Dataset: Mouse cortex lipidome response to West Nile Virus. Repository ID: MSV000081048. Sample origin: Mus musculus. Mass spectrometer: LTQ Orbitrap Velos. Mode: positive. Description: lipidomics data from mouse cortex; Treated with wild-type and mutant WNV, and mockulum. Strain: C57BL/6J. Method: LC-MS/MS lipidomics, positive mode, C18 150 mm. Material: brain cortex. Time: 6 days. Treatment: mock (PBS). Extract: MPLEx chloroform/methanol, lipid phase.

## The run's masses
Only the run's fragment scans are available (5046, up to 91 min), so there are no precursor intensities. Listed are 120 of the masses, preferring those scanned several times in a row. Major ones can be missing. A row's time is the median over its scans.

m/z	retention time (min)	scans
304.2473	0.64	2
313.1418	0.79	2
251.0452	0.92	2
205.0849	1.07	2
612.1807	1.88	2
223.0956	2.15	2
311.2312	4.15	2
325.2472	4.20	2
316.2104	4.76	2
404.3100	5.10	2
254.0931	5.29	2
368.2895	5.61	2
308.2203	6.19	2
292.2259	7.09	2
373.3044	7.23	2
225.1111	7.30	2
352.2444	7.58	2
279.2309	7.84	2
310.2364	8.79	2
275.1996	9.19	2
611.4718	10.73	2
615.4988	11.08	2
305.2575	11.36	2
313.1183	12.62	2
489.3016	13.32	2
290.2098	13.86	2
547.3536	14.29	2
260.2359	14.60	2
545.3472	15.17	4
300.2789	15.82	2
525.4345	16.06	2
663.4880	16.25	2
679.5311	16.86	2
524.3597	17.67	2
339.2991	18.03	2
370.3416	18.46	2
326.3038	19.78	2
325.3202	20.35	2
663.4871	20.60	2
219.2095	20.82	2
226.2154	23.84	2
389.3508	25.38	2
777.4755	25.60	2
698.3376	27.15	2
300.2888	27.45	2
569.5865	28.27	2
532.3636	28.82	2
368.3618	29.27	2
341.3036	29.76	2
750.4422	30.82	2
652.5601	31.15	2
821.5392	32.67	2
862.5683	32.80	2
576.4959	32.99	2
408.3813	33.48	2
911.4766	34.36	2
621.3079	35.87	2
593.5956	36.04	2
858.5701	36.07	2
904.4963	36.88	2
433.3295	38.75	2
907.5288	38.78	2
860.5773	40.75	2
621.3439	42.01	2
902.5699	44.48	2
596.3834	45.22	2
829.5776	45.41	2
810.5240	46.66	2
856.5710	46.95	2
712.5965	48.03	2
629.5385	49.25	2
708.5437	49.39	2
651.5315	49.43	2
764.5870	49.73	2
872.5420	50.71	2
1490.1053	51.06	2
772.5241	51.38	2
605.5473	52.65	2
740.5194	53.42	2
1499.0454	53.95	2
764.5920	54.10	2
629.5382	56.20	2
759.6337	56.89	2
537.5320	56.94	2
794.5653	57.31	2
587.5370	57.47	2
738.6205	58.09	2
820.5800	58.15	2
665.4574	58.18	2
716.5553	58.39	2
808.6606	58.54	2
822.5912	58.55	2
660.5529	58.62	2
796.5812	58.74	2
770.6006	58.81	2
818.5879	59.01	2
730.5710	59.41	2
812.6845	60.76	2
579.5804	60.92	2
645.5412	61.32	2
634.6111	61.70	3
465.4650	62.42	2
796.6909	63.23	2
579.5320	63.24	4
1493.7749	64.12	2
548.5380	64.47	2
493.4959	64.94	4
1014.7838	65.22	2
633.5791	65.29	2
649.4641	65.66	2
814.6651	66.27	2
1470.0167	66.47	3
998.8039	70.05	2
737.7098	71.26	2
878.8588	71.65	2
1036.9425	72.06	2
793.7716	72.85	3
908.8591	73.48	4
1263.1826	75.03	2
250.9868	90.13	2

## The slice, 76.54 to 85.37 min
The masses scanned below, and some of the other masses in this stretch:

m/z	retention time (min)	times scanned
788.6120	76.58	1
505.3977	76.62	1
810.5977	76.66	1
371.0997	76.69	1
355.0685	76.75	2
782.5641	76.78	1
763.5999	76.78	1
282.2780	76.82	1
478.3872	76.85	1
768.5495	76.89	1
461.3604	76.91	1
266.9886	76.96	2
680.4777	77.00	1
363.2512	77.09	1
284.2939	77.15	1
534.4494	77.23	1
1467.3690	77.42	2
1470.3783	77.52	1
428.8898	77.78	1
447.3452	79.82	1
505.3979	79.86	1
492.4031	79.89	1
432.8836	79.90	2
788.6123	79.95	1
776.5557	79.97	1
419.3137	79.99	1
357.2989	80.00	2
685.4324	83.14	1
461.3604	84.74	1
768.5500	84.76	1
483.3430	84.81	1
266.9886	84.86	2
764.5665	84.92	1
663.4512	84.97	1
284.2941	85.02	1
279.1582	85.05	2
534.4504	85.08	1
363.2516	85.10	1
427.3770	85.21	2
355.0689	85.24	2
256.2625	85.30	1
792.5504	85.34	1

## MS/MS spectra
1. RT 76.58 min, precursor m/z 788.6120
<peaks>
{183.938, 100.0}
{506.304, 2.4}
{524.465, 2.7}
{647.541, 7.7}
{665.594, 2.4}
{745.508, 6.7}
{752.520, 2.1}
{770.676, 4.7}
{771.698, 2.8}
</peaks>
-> Ion formula probably C44H87NO8P+. This scan alone may not settle the call.

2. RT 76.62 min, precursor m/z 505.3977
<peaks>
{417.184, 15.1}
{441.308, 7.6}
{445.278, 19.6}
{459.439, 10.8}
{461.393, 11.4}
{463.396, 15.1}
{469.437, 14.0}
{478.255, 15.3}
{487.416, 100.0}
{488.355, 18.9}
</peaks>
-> Ion formula probably C30H53N2O4+. This scan alone may not settle the call. Much of the strong signal is not assigned to this ion.

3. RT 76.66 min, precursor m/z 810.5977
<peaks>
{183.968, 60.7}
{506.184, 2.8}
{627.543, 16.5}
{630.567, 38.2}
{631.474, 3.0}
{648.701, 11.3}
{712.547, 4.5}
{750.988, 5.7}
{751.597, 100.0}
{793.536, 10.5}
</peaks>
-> Ion formula probably C46H85NO8P+.

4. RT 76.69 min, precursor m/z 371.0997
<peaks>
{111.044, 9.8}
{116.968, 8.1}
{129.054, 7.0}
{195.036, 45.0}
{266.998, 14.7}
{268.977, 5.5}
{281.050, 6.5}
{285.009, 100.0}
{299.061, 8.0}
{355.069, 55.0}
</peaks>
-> Likely siloxane background ion. (p = 0.95)

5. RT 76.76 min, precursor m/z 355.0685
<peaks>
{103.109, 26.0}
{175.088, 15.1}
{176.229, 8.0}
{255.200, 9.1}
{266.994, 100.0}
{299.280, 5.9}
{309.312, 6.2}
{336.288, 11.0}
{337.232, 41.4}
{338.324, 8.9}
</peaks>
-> Likely siloxane background ion. This scan alone may not settle the call. (p = 0.93)

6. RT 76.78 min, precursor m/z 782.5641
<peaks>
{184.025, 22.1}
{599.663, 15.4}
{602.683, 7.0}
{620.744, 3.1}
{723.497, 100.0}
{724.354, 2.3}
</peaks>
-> Ion formula probably C42H82NNaO8P+.

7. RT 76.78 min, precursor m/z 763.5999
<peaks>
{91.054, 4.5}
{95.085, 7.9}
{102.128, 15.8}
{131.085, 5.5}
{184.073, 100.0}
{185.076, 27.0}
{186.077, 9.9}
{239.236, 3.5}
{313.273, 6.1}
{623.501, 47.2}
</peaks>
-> Low-mass fragments fit 131.085 C10H11+, 102.128 C6H16N+, 95.085 C7H11+. Formula: undetermined. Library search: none.

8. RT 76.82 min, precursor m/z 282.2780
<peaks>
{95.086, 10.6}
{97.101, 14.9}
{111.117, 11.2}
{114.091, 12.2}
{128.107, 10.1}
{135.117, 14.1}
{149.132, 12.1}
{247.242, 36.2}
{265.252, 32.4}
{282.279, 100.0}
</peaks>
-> Tentatively the lipid FA 18:1 amide (C18H35NO, [M+H]+). (p = 0.50).
Fragment ions: m/z 282.279 precursor; m/z 265.252 C18H33O+ loss of NH3; m/z 247.242 C18H31+ loss of H2O + NH3; m/z 149.132 C11H17+; m/z 135.117 C10H15+; m/z 128.107 C7H14NO+; m/z 114.091 C6H12NO+; m/z 111.117 C8H15+; m/z 97.101 C7H13+; m/z 95.086 C7H11+

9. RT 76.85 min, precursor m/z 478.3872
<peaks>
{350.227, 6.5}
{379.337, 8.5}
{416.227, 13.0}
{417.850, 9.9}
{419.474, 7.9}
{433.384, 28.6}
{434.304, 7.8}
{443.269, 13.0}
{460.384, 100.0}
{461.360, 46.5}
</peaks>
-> Ion formula probably C29H52NO4+.

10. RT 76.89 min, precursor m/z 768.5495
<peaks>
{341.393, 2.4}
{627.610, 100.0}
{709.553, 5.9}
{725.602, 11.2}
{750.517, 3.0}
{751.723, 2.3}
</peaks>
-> Ion formula probably C43H79NO8P+. Much of the strong signal is not assigned to this ion.

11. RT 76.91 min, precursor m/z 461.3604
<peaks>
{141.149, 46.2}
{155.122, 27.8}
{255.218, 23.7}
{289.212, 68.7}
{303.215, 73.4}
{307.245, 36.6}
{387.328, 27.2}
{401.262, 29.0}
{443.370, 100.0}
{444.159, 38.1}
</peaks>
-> Ion formula probably C29H49O4+. This scan alone may not settle the call. Much of the strong signal is not assigned to this ion.

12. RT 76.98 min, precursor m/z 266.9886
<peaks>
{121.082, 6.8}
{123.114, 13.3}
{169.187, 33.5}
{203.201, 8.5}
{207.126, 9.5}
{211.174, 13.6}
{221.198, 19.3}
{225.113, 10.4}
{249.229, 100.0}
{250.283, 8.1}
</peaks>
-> Likely inorganic or metal-containing ion. This scan alone may not settle the call. (p = 0.78)

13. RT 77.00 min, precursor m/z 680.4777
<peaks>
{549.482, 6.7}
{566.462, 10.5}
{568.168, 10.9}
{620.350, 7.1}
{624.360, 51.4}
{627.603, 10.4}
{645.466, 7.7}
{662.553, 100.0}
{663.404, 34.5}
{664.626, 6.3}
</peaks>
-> Ion formula probably C42H67NO4P+. Another ion of the same compound would help confirm this. Much of the strong signal is not assigned to this ion.

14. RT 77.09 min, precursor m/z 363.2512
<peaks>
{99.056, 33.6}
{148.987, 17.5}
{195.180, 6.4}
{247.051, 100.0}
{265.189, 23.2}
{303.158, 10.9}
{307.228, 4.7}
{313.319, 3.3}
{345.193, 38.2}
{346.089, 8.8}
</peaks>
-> Ion formula probably C22H35O4+. This scan alone may not settle the call. Much of the strong signal is not assigned to this ion.

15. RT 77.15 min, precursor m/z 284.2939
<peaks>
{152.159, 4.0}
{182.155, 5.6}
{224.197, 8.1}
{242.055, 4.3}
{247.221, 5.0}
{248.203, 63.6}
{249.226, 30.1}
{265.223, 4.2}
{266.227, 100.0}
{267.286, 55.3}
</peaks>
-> Ion formula probably C18H38NO+. Much of the strong signal is not assigned to this ion.

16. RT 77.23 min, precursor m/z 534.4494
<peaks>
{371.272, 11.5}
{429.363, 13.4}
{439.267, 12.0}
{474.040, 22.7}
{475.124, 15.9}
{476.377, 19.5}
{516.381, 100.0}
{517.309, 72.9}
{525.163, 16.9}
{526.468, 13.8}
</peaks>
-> Ion formula probably C33H60NO4+. This scan alone may not settle the call. Much of the strong signal is not assigned to this ion.

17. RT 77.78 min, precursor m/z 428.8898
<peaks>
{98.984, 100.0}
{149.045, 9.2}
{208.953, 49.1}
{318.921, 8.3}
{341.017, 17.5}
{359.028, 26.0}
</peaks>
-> Composition C9H16Cl6O4P+; not identified further.

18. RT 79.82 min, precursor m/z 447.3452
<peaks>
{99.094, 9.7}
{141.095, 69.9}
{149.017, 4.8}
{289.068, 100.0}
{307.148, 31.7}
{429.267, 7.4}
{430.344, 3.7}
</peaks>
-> Ion formula probably C28H47O4+. This scan alone may not settle the call. Much of the strong signal is not assigned to this ion.

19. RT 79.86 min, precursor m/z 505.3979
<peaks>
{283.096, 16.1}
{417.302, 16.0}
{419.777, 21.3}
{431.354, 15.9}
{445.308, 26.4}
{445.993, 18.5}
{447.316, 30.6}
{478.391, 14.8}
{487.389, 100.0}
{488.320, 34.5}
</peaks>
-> Ion formula probably C30H53N2O4+.

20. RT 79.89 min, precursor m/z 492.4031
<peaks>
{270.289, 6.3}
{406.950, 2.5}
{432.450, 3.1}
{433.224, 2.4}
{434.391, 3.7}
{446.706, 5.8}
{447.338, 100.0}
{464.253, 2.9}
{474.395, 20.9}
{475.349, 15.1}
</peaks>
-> Ion formula probably C30H54NO4+.

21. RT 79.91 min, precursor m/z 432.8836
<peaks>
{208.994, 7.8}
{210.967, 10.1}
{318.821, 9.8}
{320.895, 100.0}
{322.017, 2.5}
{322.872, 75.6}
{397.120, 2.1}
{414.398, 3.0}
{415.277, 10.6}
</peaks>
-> Likely inorganic or metal-containing ion. This scan alone may not settle the call. (p = 0.78)

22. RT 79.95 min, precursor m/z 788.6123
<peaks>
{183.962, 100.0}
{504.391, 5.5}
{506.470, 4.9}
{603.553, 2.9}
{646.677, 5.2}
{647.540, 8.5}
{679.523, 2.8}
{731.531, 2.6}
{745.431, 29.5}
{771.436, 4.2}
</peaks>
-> Ion formula probably C44H87NO8P+.

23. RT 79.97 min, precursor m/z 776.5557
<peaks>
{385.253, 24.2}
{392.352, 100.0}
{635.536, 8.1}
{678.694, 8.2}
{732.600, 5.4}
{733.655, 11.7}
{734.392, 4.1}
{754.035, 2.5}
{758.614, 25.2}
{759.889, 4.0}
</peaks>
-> Tentatively the lipid PE O-40:7 (C45H78NO7P, [M+H]+). (p = 0.57).
Fragment ions: m/z 392.352 C25H46NO2+; m/z 385.253 C28H33O+

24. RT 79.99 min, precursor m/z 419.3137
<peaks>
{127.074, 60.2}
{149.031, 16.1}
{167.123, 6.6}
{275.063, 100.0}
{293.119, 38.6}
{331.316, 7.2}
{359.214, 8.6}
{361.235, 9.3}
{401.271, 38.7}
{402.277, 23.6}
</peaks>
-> Ion formula probably C26H43O4+. Much of the strong signal is not assigned to this ion.

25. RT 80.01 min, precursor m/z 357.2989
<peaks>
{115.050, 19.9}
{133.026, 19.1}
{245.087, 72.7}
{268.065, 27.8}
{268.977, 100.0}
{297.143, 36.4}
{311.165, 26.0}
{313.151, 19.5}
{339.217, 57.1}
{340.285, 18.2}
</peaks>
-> Ion formula probably C21H41O4+. This scan alone may not settle the call. Much of the strong signal is not assigned to this ion.

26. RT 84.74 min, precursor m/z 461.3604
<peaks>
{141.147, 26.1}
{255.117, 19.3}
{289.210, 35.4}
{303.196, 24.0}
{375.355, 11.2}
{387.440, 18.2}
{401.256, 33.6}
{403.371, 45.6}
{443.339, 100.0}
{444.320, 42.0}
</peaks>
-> Ion formula probably C29H49O4+. Much of the strong signal is not assigned to this ion.

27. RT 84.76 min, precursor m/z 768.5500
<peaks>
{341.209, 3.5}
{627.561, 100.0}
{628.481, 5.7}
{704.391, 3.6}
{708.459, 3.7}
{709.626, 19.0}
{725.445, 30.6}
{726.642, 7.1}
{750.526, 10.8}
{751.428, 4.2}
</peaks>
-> C43H79NO8P+; most likely C43H75O8P as [M+NH4]+. No structure assigned. (p = 0.74).
Possible structures for C43H75O8P [M+NH4]+ (probability): 5% CCC=CCC=CCC=CCC=CCC=CCCCCCC(=O)OC(COC(=O)CCCCCCCCCCCCCCC)COP(=O)(O)OCC; 95% something else

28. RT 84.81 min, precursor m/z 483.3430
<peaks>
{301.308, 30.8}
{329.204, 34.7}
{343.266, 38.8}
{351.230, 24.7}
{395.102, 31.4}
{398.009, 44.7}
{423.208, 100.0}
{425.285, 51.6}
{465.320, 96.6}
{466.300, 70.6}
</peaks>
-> Ion formula probably C29H48NaO4+. Another ion of the same compound would help confirm this.

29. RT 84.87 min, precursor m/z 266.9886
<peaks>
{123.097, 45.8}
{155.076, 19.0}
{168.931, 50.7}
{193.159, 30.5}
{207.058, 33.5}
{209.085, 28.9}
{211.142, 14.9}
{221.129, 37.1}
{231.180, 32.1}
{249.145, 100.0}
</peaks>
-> Likely inorganic or metal-containing ion. This scan alone may not settle the call. (p = 0.78)

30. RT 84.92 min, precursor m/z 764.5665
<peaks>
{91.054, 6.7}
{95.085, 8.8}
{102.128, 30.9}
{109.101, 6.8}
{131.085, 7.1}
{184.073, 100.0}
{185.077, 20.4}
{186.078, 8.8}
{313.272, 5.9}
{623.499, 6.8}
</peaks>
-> Low-mass fragments fit 131.085 C10H11+, 109.101 C8H13+, 102.128 C6H16N+, 95.085 C7H11+, 91.054 C7H7+. Formula: undetermined. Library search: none.

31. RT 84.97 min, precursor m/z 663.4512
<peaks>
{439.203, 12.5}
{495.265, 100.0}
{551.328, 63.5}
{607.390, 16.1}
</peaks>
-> Likely Tris(2,4-di-tert-butylphenyl)phosphate, CC(C)(C)c1ccc(OP(=O)(Oc2ccc(C(C)(C)C)cc2C(C)(C)C)Oc2ccc(C(C)(C)C)cc2C(C)(C)C)c(C(C)(C)C)c1 (C42H63O4P, [M+H]+). (p = 0.80).
Fragment ions: m/z 607.390 C38H56O4P+ loss of C4H8; m/z 551.328 C34H48O4P+; m/z 495.265 C30H40O4P+; m/z 439.203 C26H32O4P+
Possible structures for C42H63O4P [M+H]+ (probability): 80% Tris(2,4-di-tert-butylphenyl)phosphate, CC(C)(C)c1ccc(OP(=O)(Oc2ccc(C(C)(C)C)cc2C(C)(C)C)Oc2ccc(C(C)(C)C)cc2C(C)(C)C)c(C(C)(C)C)c1; 4% tris(3,5-ditert-butylphenyl) phosphate, CC(C)(C)c1cc(OP(=O)(Oc2cc(C(C)(C)C)cc(C(C)(C)C)c2)Oc2cc(C(C)(C)C)cc(C(C)(C)C)c2)cc(C(C)(C)C)c1; 16% something else

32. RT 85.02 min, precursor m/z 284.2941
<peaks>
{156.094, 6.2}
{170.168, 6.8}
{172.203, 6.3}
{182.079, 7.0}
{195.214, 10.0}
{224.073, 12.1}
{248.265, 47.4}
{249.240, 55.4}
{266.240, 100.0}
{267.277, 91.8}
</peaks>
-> Ion formula probably C18H38NO+. Much of the strong signal is not assigned to this ion.

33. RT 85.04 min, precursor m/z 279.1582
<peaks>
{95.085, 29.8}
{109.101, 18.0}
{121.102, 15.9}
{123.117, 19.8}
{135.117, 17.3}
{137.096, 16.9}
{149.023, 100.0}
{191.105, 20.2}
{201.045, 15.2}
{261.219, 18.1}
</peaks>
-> C16H23O4+; most likely C16H22O4 as [M+H]+. No structure assigned. (p = 0.88).
Fragment ions: m/z 149.023 C8H5O3+; m/z 137.096 C9H13O+; m/z 135.117 C10H15+; m/z 123.117 C9H15+; m/z 121.102 C9H13+; m/z 109.101 C8H13+; m/z 95.085 C7H11+
Possible structures for C16H22O4 [M+H]+ (probability): 10% Dibutyl phthalate, CCCCOC(=O)c1ccccc1C(=O)OCCCC; 90% something else

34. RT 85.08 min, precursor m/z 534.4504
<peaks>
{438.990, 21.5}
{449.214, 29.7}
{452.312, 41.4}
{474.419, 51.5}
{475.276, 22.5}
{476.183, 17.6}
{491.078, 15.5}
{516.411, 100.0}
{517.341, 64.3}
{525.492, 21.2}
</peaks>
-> Ion formula probably C33H60NO4+. This scan alone may not settle the call. Much of the strong signal is not assigned to this ion.

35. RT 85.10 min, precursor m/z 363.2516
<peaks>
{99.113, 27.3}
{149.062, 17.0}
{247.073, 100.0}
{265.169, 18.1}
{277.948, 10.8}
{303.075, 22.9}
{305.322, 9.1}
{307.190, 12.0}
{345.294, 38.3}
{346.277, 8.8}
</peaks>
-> Ion formula probably C22H35O4+. This scan alone may not settle the call. Much of the strong signal is not assigned to this ion.

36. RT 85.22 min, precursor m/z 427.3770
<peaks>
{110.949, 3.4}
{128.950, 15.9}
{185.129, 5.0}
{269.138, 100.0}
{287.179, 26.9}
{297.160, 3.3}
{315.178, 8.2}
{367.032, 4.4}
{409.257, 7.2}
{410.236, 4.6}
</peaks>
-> Composition C26H51O4+; not identified further. This scan alone may not settle the call. Much of the strong signal is not assigned to this ion.

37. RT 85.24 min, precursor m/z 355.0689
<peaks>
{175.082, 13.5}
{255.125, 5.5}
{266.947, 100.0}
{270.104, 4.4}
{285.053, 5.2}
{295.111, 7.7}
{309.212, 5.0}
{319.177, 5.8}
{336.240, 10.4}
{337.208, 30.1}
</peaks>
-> Likely siloxane background ion. This scan alone may not settle the call. (p = 0.93)

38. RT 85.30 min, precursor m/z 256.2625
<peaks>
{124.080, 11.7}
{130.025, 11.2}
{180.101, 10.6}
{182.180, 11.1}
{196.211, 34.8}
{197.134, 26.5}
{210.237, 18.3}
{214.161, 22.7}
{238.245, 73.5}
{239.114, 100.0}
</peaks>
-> Ion formula probably C16H34NO+. Much of the strong signal is not assigned to this ion.

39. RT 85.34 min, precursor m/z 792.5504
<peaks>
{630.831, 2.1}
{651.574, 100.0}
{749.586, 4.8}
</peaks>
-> Composition C45H79NO8P+; not identified further. This scan alone may not settle the call.

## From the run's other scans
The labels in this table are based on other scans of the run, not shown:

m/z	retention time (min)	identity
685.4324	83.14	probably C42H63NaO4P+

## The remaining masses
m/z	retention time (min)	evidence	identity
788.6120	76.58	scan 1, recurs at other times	tentatively C44H87NO8P+ (perhaps background, or a peak's tail)
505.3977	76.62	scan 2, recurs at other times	tentatively C30H53N2O4+ (the spectrum may be mixed) (perhaps background, or a peak's tail)
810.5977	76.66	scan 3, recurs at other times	tentatively C46H85NO8P+ (perhaps background, or a peak's tail)
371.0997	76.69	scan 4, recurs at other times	probably a siloxane background ion (perhaps background, or a peak's tail)
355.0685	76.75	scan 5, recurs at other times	probably a siloxane background ion (perhaps background, or a peak's tail)
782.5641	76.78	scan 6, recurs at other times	tentatively C42H82NNaO8P+ (perhaps background, or a peak's tail)
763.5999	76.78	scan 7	no label
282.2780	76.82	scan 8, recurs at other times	tentatively FA 18:1 amide, C18H35NO [M+H]+, usually a lab contaminant (perhaps background, or a peak's tail)
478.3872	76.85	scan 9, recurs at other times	tentatively C29H52NO4+ (perhaps background, or a peak's tail)
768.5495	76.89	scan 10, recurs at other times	tentatively C43H79NO8P+ (the spectrum may be mixed) (perhaps background, or a peak's tail)
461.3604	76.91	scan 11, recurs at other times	tentatively C29H49O4+ (the spectrum may be mixed) (perhaps background, or a peak's tail)
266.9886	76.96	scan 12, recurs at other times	probably an inorganic or metal-containing ion (perhaps background, or a peak's tail)
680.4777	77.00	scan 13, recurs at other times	tentatively C42H67NO4P+ (the spectrum may be mixed) (perhaps background, or a peak's tail)
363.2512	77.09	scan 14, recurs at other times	tentatively C22H35O4+ (the spectrum may be mixed) (perhaps background, or a peak's tail)
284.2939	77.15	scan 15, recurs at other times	tentatively C18H38NO+ (the spectrum may be mixed) (perhaps background, or a peak's tail)
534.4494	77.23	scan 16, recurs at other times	tentatively C33H60NO4+ (the spectrum may be mixed) (perhaps background, or a peak's tail)
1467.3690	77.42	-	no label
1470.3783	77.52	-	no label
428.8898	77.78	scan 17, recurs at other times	probably C9H16Cl6O4P+ (perhaps background, or a peak's tail)
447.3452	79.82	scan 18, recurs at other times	tentatively C28H47O4+ (the spectrum may be mixed) (perhaps background, or a peak's tail)
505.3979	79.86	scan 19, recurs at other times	tentatively C30H53N2O4+ (perhaps background, or a peak's tail)
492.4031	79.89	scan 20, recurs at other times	tentatively C30H54NO4+ (perhaps background, or a peak's tail)
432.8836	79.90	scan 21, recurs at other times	probably an inorganic or metal-containing ion (perhaps background, or a peak's tail)
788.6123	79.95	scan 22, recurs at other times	tentatively C44H87NO8P+ (perhaps background, or a peak's tail)
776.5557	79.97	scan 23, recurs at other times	tentatively PE O-40:7, C45H78NO7P [M+H]+ (perhaps background, or a peak's tail)
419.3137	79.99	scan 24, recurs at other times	tentatively C26H43O4+ (the spectrum may be mixed) (perhaps background, or a peak's tail)
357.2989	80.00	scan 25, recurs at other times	tentatively C21H41O4+ (the spectrum may be mixed) (perhaps background, or a peak's tail)
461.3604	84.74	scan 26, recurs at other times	tentatively C29H49O4+ (the spectrum may be mixed) (perhaps background, or a peak's tail)
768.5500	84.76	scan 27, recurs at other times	probably C43H75O8P [M+NH4]+ (perhaps background, or a peak's tail)
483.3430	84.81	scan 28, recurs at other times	tentatively C29H48NaO4+ (perhaps background, or a peak's tail)
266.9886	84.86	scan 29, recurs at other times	probably an inorganic or metal-containing ion (perhaps background, or a peak's tail)
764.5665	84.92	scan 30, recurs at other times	no label (perhaps background, or a peak's tail)
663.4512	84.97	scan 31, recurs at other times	likely Tris(2,4-di-tert-butylphenyl)phosphate, C42H63O4P [M+H]+, usually a lab contaminant (perhaps background, or a peak's tail)
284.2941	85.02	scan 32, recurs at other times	tentatively C18H38NO+ (the spectrum may be mixed) (perhaps background, or a peak's tail)
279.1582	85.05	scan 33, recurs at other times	probably C16H22O4 [M+H]+ (perhaps background, or a peak's tail)
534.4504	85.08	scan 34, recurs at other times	tentatively C33H60NO4+ (the spectrum may be mixed) (perhaps background, or a peak's tail)
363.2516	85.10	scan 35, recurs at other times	tentatively C22H35O4+ (the spectrum may be mixed) (perhaps background, or a peak's tail)
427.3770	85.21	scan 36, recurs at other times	probably C26H51O4+ (the spectrum may be mixed) (perhaps background, or a peak's tail)
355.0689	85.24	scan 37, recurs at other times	probably a siloxane background ion (perhaps background, or a peak's tail)
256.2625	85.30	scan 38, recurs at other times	tentatively C16H34NO+ (the spectrum may be mixed) (perhaps background, or a peak's tail)
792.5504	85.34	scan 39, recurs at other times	probably C45H79NO8P+ (perhaps background, or a peak's tail)